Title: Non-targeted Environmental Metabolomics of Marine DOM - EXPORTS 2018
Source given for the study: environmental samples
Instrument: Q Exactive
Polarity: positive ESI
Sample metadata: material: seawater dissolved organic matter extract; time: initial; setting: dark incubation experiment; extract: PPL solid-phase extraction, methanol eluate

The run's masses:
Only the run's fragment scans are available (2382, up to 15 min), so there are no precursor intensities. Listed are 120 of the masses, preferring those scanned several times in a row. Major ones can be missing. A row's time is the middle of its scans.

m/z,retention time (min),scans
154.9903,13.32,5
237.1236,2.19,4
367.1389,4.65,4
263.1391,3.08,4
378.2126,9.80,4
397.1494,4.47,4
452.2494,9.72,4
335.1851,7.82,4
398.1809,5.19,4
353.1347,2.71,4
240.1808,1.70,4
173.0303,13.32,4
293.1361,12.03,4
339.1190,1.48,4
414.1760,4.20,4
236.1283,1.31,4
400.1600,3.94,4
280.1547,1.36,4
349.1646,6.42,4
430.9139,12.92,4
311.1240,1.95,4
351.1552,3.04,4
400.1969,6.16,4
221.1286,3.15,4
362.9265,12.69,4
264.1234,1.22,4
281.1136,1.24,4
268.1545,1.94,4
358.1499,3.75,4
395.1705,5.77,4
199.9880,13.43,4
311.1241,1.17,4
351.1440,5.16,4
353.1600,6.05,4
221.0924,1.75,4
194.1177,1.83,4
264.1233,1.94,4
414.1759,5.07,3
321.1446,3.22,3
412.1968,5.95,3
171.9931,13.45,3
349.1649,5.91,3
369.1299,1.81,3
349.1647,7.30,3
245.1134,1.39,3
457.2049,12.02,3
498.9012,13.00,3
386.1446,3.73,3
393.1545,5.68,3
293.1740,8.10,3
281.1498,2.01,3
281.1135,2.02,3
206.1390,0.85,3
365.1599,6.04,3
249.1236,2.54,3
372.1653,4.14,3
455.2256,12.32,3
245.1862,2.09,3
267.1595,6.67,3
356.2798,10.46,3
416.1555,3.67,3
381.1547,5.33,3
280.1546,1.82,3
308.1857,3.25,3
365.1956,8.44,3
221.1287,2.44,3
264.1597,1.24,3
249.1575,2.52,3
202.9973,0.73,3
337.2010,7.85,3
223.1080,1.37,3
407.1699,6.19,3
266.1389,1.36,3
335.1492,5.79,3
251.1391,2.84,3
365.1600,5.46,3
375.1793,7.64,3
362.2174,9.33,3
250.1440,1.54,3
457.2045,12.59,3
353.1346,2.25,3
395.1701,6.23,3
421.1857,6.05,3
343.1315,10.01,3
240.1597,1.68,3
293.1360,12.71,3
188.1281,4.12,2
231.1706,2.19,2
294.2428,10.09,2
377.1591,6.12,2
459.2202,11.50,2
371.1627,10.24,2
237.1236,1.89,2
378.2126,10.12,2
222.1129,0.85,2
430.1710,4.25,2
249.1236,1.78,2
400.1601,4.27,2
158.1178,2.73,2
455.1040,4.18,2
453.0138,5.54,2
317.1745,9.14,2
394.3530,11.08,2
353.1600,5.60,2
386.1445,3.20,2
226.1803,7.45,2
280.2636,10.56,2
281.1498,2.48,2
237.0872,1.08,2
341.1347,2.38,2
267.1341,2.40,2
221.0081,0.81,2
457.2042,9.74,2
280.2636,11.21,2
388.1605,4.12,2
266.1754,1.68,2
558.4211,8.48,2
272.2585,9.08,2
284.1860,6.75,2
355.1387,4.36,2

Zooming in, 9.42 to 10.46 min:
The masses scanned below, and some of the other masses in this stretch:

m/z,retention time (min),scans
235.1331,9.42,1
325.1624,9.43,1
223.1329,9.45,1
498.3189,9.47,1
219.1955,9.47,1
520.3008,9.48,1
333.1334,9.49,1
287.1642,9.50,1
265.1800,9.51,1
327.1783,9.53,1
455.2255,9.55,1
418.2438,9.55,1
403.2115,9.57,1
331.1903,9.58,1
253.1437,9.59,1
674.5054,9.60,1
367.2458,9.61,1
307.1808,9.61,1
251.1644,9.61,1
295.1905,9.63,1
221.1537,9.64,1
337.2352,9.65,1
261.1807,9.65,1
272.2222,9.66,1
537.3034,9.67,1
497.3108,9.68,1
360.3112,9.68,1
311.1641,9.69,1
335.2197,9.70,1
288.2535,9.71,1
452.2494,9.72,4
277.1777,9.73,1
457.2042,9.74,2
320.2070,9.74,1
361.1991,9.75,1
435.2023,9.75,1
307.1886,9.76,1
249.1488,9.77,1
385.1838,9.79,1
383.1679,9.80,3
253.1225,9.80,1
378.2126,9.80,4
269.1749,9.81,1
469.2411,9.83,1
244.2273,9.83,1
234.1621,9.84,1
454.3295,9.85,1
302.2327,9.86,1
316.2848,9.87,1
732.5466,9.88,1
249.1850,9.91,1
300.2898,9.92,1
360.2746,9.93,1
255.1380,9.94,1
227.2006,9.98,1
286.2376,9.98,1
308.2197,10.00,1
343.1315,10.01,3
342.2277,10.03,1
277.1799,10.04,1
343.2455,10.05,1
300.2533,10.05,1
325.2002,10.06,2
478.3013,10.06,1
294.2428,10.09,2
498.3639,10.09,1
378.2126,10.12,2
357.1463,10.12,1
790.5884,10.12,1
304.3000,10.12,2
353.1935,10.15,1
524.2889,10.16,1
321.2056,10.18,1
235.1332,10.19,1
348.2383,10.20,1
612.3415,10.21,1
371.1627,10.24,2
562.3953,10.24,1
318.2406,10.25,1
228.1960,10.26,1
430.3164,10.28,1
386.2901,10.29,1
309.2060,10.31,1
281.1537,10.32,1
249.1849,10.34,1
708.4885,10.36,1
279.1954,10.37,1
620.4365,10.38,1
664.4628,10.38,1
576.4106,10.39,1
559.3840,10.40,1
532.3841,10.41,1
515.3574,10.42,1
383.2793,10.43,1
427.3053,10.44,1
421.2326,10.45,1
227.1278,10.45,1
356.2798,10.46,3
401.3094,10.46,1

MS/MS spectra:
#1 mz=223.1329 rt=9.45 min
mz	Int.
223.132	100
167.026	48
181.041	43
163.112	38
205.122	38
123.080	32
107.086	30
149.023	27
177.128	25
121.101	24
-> C13H19O3+; most likely C13H18O3 as [M+H]+. No structure assigned.
Peaks:
223.132 = precursor
205.122 = C13H17O2+
177.128 = C12H17O+
163.112 = C11H15O+
121.101 = C9H13+
107.086 = C8H11+

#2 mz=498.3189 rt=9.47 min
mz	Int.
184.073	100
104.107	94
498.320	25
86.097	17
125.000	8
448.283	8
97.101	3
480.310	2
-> Tentatively the lipid LPC 15:0;O (C23H48NO8P, [M+H]+).
Peaks:
498.320 = precursor
448.283 = C22H43NO6P+
184.073 = C5H15NO4P+
125.000 = C2H6O4P+
104.107 = C5H14NO+
86.097 = C5H12N+

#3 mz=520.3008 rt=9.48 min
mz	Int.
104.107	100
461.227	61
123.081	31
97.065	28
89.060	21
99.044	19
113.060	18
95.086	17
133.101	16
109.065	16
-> Appears at about the same time as scan 2, and the two masses fit one molecule, C23H48NO8P, as [M+H]+ there and [M+Na]+ here. That would make the ion C23H48NNaO8P+.
Peaks:
461.227 = C20H39NaO8P+
133.101 = C10H13+
113.060 = C6H9O2+
109.065 = C7H9O+
104.107 = C5H14NO+
99.044 = C5H7O2+
97.065 = C6H9O+
95.086 = C7H11+
89.060 = C4H9O2+

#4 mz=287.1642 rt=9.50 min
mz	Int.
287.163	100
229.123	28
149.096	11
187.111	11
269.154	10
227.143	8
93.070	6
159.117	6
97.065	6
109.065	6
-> Composition C18H23O3+; not identified further.
Peaks:
287.163 = precursor
269.154 = C18H21O2+
229.123 = C15H17O2+
227.143 = C16H19O+
187.111 = C13H15O+
159.117 = C12H15+
149.096 = C10H13O+
109.065 = C7H9O+
97.065 = C6H9O+
93.070 = C7H9+

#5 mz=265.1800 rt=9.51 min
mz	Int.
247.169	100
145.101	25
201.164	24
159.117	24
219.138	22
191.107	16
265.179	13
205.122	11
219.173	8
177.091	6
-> C16H25O3+; most likely C16H24O3 as [M+H]+. No structure assigned.
Peaks:
265.179 = precursor
247.169 = C16H23O2+
219.138 = C14H19O2+
205.122 = C13H17O2+
201.164 = C15H21+
191.107 = C12H15O2+
177.091 = C11H13O2+
159.117 = C12H15+
145.101 = C11H13+

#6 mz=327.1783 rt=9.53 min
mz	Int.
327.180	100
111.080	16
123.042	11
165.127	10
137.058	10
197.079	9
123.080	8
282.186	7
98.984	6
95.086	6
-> Fragments with one fitting formula: 165.127 C11H17O+, 111.080 C7H11O+, 95.086 C7H11+. No formula scored well. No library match.

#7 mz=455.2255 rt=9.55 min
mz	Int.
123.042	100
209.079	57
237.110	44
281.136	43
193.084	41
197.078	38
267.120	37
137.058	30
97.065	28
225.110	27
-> Fragments with one fitting formula: 97.065 C6H9O+. Tentative formulas, best first: C21H36NaO9+, score 0.25. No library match.

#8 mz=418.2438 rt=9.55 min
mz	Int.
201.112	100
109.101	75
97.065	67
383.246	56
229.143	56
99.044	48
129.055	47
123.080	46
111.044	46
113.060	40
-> Best ion formula, uncertain: C20H36NO8+.
Peaks:
229.143 = C12H21O4+
201.112 = C10H17O4+
129.055 = C6H9O3+
113.060 = C6H9O2+
111.044 = C6H7O2+
109.101 = C8H13+
99.044 = C5H7O2+
97.065 = C6H9O+

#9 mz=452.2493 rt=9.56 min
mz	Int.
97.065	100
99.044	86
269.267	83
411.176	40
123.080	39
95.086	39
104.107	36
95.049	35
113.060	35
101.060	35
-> Best ion formula, uncertain: C20H38NO10+. A better scan would help confirm this.
Peaks:
113.060 = C6H9O2+
101.060 = C5H9O2+
99.044 = C5H7O2+
97.065 = C6H9O+
95.086 = C7H11+
95.049 = C6H7O+

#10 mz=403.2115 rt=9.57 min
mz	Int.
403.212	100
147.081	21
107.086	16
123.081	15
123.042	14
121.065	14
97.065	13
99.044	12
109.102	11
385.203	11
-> Composition C23H31O6+; not identified further. A better scan would help confirm this.
Peaks:
403.212 = precursor
147.081 = C10H11O+
121.065 = C8H9O+
109.102 = C8H13+
107.086 = C8H11+
99.044 = C5H7O2+
97.065 = C6H9O+

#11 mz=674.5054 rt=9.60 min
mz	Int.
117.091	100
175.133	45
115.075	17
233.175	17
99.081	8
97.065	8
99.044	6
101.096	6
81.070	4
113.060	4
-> Likely PPG (11), CC(O)COC(C)COC(C)COC(C)COC(C)COC(C)COC(C)COC(C)COC(C)COC(C)COC(C)CO (C33H68O12, [M+NH4]+). Likely class: Organooxygen compounds.
Ranked candidates for C33H68O12 [M+NH4]+:
PPG (11), CC(O)COC(C)COC(C)COC(C)COC(C)COC(C)COC(C)COC(C)COC(C)COC(C)COC(C)CO: 70%
none of these: 30%
Peaks:
233.175 = C12H25O4+
175.133 = C9H19O3+
117.091 = C6H13O2+
115.075 = C6H11O2+
113.060 = C6H9O2+
101.096 = C6H13O+
99.081 = C6H11O+
99.044 = C5H7O2+
97.065 = C6H9O+
81.070 = C6H9+

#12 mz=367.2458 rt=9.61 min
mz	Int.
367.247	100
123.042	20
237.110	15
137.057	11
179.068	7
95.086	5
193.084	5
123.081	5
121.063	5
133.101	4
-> C19H36NaO5+; most likely C19H36O5 as [M+Na]+. No structure assigned.
Peaks:
367.247 = precursor
237.110 = C11H18NaO4+
193.084 = C9H14NaO3+
179.068 = C8H12NaO3+
137.057 = C6H10NaO2+
133.101 = C10H13+
123.042 = C5H8NaO2+
121.063 = C6H10NaO+
95.086 = C7H11+

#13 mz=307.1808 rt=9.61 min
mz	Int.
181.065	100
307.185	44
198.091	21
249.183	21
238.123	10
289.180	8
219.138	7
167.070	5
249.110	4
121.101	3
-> Composition C20H23N2O+; not identified further. A better scan would help confirm this.
Peaks:
238.123 = C16H16NO+
198.091 = C13H12NO+
181.065 = C13H9O+

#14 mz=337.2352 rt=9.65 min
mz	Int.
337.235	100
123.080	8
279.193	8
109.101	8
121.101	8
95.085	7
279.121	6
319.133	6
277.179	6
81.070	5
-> Best ion formula, uncertain: C18H34NaO4+.
Peaks:
337.235 = precursor
279.193 = C15H28NaO3+
121.101 = C9H13+
109.101 = C8H13+
95.085 = C7H11+
81.070 = C6H9+

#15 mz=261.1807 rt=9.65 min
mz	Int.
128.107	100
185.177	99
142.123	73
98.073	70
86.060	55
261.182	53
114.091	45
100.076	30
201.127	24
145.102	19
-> C12H25N2O4+; most likely C12H24N2O4 as [M+H]+. No structure assigned.
Peaks:
261.182 = precursor
145.102 = C11H13+
142.123 = C8H16NO+
128.107 = C7H14NO+
114.091 = C6H12NO+
100.076 = C5H10NO+
86.060 = C4H8NO+

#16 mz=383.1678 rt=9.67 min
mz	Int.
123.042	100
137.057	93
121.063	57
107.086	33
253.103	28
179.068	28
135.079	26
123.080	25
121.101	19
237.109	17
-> C17H28NaO8+; most likely C17H28O8 as [M+Na]+. No structure assigned.
Peaks:
179.068 = C8H12NaO3+
137.057 = C6H10NaO2+
135.079 = C7H12NaO+
123.042 = C5H8NaO2+
121.101 = C9H13+
121.063 = C6H10NaO+
107.086 = C8H11+

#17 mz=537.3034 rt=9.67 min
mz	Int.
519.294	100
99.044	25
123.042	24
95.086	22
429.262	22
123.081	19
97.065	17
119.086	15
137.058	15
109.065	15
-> Neutral losses: H2O to 519.294. Fragments with one fitting formula: 119.086 C9H11+, 109.065 C7H9O+, 99.044 C5H7O2+, 97.065 C6H9O+, 95.086 C7H11+. Tentative formulas, best first: C27H46NaO9+, score 0.46. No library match.

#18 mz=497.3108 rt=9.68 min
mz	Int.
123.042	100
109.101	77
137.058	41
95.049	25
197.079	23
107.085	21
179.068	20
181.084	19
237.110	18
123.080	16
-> Best ion formula, uncertain: C27H45O8+.
Peaks:
109.101 = C8H13+
107.085 = C8H11+
95.049 = C6H7O+

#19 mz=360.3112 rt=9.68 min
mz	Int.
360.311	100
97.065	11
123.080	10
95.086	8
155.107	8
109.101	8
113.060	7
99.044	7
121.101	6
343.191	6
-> Tentative formulas, best first: C20H42NO4+, score 0.84. If C20H42NO4+: fragments: 155.107 C9H15O2+, 121.101 C9H13+, 113.060 C6H9O2+, 109.101 C8H13+, 99.044 C5H7O2+, 97.065 C6H9O+, 95.086 C7H11+. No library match.

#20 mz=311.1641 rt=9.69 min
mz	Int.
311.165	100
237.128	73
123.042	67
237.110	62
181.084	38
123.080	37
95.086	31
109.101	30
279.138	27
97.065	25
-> Best ion formula, uncertain: C20H23O3+.
Peaks:
311.165 = precursor
279.138 = C19H19O2+
237.128 = C17H17O+
109.101 = C8H13+
97.065 = C6H9O+
95.086 = C7H11+

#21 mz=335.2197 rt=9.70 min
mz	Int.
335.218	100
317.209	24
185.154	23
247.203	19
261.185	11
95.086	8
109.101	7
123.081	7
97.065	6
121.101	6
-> C18H32NaO4+; most likely C18H32O4 as [M+Na]+. No structure assigned. A better scan would help confirm this.
Peaks:
335.218 = precursor
317.209 = C18H30NaO3+
261.185 = C17H25O2+
247.203 = C15H28NaO+
185.154 = C11H21O2+
121.101 = C9H13+
109.101 = C8H13+
97.065 = C6H9O+
95.086 = C7H11+

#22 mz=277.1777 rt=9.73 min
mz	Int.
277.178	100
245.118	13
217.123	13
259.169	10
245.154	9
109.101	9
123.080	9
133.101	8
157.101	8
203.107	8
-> C15H26NaO3+; most likely C15H26O3 as [M+Na]+. No structure assigned. A better scan would help confirm this.
Peaks:
277.178 = precursor
157.101 = C12H13+
133.101 = C10H13+
109.101 = C8H13+

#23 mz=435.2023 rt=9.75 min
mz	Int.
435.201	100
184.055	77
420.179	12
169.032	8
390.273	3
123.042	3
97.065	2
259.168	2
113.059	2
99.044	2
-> No formula scored well. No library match.

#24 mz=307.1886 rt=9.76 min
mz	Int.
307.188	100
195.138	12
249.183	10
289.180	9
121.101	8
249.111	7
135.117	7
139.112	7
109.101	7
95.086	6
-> C16H28NaO4+; most likely C16H28O4 as [M+Na]+. No structure assigned.
Peaks:
307.188 = precursor
249.183 = C14H26NaO2+
249.111 = C12H18NaO4+
195.138 = C12H19O2+
139.112 = C9H15O+
135.117 = C10H15+
121.101 = C9H13+
109.101 = C8H13+
95.086 = C7H11+

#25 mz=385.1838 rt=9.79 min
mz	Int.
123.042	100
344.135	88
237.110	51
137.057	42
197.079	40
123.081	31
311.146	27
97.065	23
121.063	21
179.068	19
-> Best ion formula, uncertain: C17H30NaO8+.
Peaks:
311.146 = C14H24NaO6+
237.110 = C11H18NaO4+
197.079 = C8H14NaO4+
179.068 = C8H12NaO3+
137.057 = C6H10NaO2+
123.042 = C5H8NaO2+
121.063 = C6H10NaO+
97.065 = C6H9O+

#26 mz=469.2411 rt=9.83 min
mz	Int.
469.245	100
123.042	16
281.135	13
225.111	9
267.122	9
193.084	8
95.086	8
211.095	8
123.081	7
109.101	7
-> Fragments with one fitting formula: 109.101 C8H13+, 95.086 C7H11+. No formula scored well. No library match.

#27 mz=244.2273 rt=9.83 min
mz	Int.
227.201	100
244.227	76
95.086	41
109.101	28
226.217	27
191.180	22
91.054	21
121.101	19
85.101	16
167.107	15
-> Tentatively N-lauroylethanolamine, CCCCCCCCCCCC(=O)NCCO or a related isomer (C14H29NO2, [M+H]+). Likely class: Organonitrogen compounds.
Peaks:
244.227 = precursor
227.201 = C14H27O2+
226.217 = C14H28NO+
191.180 = C14H23+
121.101 = C9H13+
109.101 = C8H13+
95.086 = C7H11+
91.054 = C7H7+
85.101 = C6H13+

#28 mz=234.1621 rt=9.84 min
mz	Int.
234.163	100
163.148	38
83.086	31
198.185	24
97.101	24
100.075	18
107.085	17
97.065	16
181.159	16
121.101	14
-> Best ion formula, uncertain: C12H25ClNO+.
Peaks:
234.163 = precursor
198.185 = C12H24NO+
121.101 = C9H13+
107.085 = C8H11+
100.075 = C5H10NO+
97.101 = C7H13+
97.065 = C6H9O+
83.086 = C6H11+

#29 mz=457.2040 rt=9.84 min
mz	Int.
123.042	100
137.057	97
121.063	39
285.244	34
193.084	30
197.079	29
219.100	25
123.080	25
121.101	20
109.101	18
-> Fragments with one fitting formula: 121.101 C9H13+, 109.101 C8H13+. No formula scored well. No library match.

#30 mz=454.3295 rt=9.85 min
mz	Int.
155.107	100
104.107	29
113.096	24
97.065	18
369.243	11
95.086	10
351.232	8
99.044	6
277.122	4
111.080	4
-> Probably LPC O-14:0, C22H48NO6P, as [M+H]+. A better scan would help confirm this.
Peaks:
155.107 = C9H15O2+
113.096 = C7H13O+
111.080 = C7H11O+
104.107 = C5H14NO+
99.044 = C5H7O2+
97.065 = C6H9O+
95.086 = C7H11+

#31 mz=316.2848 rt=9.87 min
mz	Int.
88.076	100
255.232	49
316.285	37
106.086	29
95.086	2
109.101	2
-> Likely N,N-bis(2-hydroxyethyl)tetradecanamide, CCCCCCCCCCCCCC(=O)N(CCO)CCO or a close isomer (C18H37NO3, [M+H]+). Likely class: Fatty Acyls.
Peaks:
316.285 = precursor
255.232 = C16H31O2+
106.086 = C4H12NO2+
88.076 = C4H10NO+

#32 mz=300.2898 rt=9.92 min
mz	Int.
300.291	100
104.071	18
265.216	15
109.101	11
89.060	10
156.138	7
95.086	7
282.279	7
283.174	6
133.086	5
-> Composition C18H38NO2+; not identified further.
Peaks:
300.291 = precursor
282.279 = C18H36NO+
156.138 = C9H18NO+
109.101 = C8H13+
95.086 = C7H11+

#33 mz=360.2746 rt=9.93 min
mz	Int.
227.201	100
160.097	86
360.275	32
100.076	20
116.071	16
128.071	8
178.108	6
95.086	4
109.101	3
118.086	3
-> Composition C19H38NO5+; not identified further.
Peaks:
360.275 = precursor
227.201 = C14H27O2+
178.108 = C7H16NO4+
160.097 = C7H14NO3+
128.071 = C6H10NO2+
116.071 = C5H10NO2+
100.076 = C5H10NO+

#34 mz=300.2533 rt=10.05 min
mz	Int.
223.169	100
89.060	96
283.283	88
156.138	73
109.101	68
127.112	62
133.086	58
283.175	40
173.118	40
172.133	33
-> Composition C17H34NO3+; not identified further.
Peaks:
223.169 = C14H23O2+
173.118 = C9H17O3+
172.133 = C9H18NO2+
156.138 = C9H18NO+
127.112 = C8H15O+
109.101 = C8H13+

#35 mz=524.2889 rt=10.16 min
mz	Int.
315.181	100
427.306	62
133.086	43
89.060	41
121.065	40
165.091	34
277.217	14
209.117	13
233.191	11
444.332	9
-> C24H46NO9S+; most likely C24H42O9S as [M+NH4]+. No structure assigned. Likely class: Benzene and substituted derivatives.
Ranked candidates for C24H42O9S [M+NH4]+:
CC(C)(C)CC(C)(C)c1ccc(OCCOCCOCCOCCOCCOS(=O)(=O)O)cc1 (in silico): 21%
none of these: 79%
Peaks:
444.332 = C24H46NO6+
427.306 = C24H43O6+
315.181 = C16H27O6+
277.217 = C18H29O2+
233.191 = C16H25O+
209.117 = C12H17O3+
165.091 = C10H13O2+
133.086 = C6H13O3+
121.065 = C8H9O+
89.060 = C4H9O2+

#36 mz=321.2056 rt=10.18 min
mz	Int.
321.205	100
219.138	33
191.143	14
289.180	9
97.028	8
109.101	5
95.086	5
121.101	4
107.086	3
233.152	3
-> C19H29O4+; most likely C19H28O4 as [M+H]+. No structure assigned.
Peaks:
321.205 = precursor
289.180 = C18H25O3+
219.138 = C14H19O2+
191.143 = C13H19O+
121.101 = C9H13+
109.101 = C8H13+
107.086 = C8H11+
97.028 = C5H5O2+
95.086 = C7H11+

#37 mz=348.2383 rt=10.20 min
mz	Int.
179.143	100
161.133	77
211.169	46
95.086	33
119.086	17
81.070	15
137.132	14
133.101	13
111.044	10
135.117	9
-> Composition C17H34NO6+; not identified further. Likely class: Fatty Acyls.
Peaks:
211.169 = C13H23O2+
179.143 = C12H19O+
161.133 = C12H17+
137.132 = C10H17+
135.117 = C10H15+
133.101 = C10H13+
119.086 = C9H11+
111.044 = C6H7O2+
95.086 = C7H11+
81.070 = C6H9+

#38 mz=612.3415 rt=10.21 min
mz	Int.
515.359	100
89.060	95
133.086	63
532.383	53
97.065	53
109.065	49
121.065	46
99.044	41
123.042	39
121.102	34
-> Composition C28H54NO11S+; not identified further. Likely class: Benzene and substituted derivatives. A better scan would help confirm this.
Peaks:
532.383 = C28H54NO8+
515.359 = C28H51O8+
133.086 = C6H13O3+
121.102 = C9H13+
121.065 = C8H9O+
109.065 = C7H9O+
99.044 = C5H7O2+
97.065 = C6H9O+
89.060 = C4H9O2+

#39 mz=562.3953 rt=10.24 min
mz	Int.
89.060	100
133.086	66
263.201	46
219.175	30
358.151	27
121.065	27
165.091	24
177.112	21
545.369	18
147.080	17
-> C29H56NO9+; most likely C29H52O9 as [M+NH4]+. No structure assigned. Likely class: Benzene and substituted derivatives.
Peaks:
545.369 = C29H53O9+
263.201 = C17H27O2+
219.175 = C15H23O+
177.112 = C8H17O4+
165.091 = C10H13O2+
147.080 = C10H11O+
133.086 = C6H13O3+
121.065 = C8H9O+
89.060 = C4H9O2+

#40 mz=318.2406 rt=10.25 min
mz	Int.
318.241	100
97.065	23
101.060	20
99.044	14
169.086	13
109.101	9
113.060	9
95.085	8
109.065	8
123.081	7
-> Composition C18H33NNaO2+; not identified further. This ion alone may not settle the call.
Peaks:
318.241 = precursor
113.060 = C6H9O2+
109.101 = C8H13+
109.065 = C7H9O+
101.060 = C5H9O2+
99.044 = C5H7O2+
97.065 = C6H9O+
95.085 = C7H11+

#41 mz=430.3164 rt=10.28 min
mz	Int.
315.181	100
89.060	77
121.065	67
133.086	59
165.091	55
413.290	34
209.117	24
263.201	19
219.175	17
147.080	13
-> C23H44NO6+; most likely C23H40O6 as [M+NH4]+. No structure assigned.
Peaks:
413.290 = C23H41O6+
315.181 = C16H27O6+
219.175 = C15H23O+
209.117 = C12H17O3+
165.091 = C10H13O2+
147.080 = C10H11O+
121.065 = C8H9O+

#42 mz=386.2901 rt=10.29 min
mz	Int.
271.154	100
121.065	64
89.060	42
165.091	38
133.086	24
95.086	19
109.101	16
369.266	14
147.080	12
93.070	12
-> Composition C21H40NO5+; not identified further.
Peaks:
271.154 = C14H23O5+
165.091 = C10H13O2+
147.080 = C10H11O+
121.065 = C8H9O+
109.101 = C8H13+
95.086 = C7H11+
93.070 = C7H9+

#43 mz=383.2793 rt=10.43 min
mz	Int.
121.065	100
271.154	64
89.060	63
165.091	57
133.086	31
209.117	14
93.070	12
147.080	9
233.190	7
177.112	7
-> Composition C22H39O5+; not identified further. Likely class: Benzene and substituted derivatives.
Peaks:
271.154 = C14H23O5+
233.190 = C16H25O+
209.117 = C12H17O3+
165.091 = C10H13O2+
147.080 = C10H11O+
121.065 = C8H9O+
93.070 = C7H9+

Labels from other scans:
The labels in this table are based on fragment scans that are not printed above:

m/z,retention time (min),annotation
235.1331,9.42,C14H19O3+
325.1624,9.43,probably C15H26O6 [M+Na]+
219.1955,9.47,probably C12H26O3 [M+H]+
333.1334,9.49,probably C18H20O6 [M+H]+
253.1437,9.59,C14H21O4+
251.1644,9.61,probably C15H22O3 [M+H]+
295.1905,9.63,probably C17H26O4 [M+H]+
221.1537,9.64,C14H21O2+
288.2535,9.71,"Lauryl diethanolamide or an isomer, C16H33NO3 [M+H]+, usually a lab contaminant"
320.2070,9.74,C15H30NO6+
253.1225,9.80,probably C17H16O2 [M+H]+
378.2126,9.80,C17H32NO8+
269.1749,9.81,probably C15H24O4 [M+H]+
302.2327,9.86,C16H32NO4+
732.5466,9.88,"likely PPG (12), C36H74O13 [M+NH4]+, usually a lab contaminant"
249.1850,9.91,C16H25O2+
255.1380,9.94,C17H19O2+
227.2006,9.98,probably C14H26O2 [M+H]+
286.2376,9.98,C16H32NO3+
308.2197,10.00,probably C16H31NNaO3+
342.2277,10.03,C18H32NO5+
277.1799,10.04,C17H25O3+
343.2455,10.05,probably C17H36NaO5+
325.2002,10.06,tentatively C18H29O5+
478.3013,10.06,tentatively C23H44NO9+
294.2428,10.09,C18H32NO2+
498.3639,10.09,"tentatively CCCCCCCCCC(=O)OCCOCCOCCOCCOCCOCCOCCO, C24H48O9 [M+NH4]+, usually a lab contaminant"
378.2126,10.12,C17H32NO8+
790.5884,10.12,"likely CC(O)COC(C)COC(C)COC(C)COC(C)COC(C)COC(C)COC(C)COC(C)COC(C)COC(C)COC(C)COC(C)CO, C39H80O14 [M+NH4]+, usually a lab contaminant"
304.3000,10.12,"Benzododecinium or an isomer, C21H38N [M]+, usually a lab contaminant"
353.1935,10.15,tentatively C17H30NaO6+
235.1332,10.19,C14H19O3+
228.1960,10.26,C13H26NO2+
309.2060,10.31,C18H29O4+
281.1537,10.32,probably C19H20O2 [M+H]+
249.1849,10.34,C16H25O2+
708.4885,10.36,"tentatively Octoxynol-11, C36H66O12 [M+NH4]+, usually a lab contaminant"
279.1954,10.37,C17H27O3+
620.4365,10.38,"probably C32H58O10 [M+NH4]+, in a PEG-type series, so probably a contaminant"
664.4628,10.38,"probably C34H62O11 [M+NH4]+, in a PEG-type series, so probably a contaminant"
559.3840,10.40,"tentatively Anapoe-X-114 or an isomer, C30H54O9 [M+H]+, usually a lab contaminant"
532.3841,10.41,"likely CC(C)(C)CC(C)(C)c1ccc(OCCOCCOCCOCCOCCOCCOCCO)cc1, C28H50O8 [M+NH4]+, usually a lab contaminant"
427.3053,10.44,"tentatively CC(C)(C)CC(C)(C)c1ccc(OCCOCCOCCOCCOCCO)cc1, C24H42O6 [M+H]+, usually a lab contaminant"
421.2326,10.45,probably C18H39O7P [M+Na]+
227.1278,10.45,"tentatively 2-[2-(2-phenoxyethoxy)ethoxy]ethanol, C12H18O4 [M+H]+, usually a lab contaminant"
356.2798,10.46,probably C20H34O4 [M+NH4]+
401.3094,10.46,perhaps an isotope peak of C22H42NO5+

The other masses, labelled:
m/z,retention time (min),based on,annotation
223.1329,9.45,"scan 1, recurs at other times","probably C13H18O3 [M+H]+ (perhaps background, or a peak's tail)"
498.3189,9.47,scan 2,"tentatively LPC 15:0;O, C23H48NO8P [M+H]+"
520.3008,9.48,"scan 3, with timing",probably [M+Na]+ of the molecule that gives 498.3189 (tentatively LPC 15:0;O)
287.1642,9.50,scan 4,C18H23O3+
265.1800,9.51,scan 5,probably C16H24O3 [M+H]+
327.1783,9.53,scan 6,unassigned
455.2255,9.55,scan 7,unassigned
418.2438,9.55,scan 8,tentatively C20H36NO8+
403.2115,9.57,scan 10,probably C23H31O6+
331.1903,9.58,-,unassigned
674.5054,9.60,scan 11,"likely PPG (11), C33H68O12 [M+NH4]+, usually a lab contaminant"
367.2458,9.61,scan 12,probably C19H36O5 [M+Na]+
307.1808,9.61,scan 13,probably C20H23N2O+
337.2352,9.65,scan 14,tentatively C18H34NaO4+
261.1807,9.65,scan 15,probably C12H24N2O4 [M+H]+
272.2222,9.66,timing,probably [M+NH4]+ of the molecule that gives 277.1777 (C15H26O3)
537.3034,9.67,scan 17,unassigned
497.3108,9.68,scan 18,tentatively C27H45O8+
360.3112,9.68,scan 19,unassigned
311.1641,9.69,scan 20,tentatively C20H23O3+
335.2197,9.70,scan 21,probably C18H32O4 [M+Na]+
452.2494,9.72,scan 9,tentatively C20H38NO10+
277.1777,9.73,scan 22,probably C15H26O3 [M+Na]+
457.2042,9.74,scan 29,unassigned
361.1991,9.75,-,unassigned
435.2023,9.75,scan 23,unassigned
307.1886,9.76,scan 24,probably C16H28O4 [M+Na]+
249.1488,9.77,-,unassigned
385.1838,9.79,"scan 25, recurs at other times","tentatively C17H30NaO8+ (perhaps background, or a peak's tail)"
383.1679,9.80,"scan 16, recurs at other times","probably C17H28O8 [M+Na]+ (perhaps background, or a peak's tail)"
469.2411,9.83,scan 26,unassigned
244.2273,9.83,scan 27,"tentatively N-lauroylethanolamine or an isomer, C14H29NO2 [M+H]+"
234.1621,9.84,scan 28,tentatively C12H25ClNO+
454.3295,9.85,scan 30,"likely LPC O-14:0, C22H48NO6P [M+H]+"
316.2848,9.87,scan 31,"likely N,N-bis(2-hydroxyethyl)tetradecanamide or an isomer, C18H37NO3 [M+H]+, usually a lab contaminant"
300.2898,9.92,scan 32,C18H38NO2+
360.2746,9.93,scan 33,C19H38NO5+
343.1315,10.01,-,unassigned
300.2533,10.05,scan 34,C17H34NO3+
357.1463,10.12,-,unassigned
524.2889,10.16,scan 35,probably C24H42O9S [M+NH4]+
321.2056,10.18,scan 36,probably C19H28O4 [M+H]+
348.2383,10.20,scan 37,C17H34NO6+
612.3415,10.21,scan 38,probably C28H54NO11S+
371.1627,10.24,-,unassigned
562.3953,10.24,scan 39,probably C29H52O9 [M+NH4]+
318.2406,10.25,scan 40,probably C18H33NNaO2+
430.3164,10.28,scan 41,probably C23H40O6 [M+NH4]+
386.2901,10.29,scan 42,C21H40NO5+
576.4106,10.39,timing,"probably [M+NH4]+ of the molecule that gives 559.3840 (tentatively Anapoe-X-114 or an isomer), usually a lab contaminant"
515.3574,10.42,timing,"probably [M+H]+ of the molecule that gives 532.3841 (C28H50O8), usually a lab contaminant"
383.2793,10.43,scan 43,"C22H39O5+, in a PEG-type series, so probably a contaminant"

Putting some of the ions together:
- At 9.47 min, 2 masses probably come from one molecule, tentatively LPC 15:0;O (C23H48NO8P): 498.3189 [M+H]+ and 520.3008 [M+Na]+.
- At 9.73 min, 2 masses probably come from one molecule, C15H26O3: 277.1777 [M+Na]+ and 272.2222 [M+NH4]+.
- At 10.40 min, 2 masses probably come from one molecule, tentatively Anapoe-X-114 or an isomer (C30H54O9), usually a lab contaminant: 559.3840 [M+H]+ and 576.4106 [M+NH4]+.
- At 10.41 min, 2 masses probably come from one molecule, likely CC(C)(C)CC(C)(C)c1ccc(OCCOCCOCCOCCOCCOCCOCCO)cc1 (C28H50O8), usually a lab contaminant: 532.3841 [M+NH4]+ and 515.3574 [M+H]+.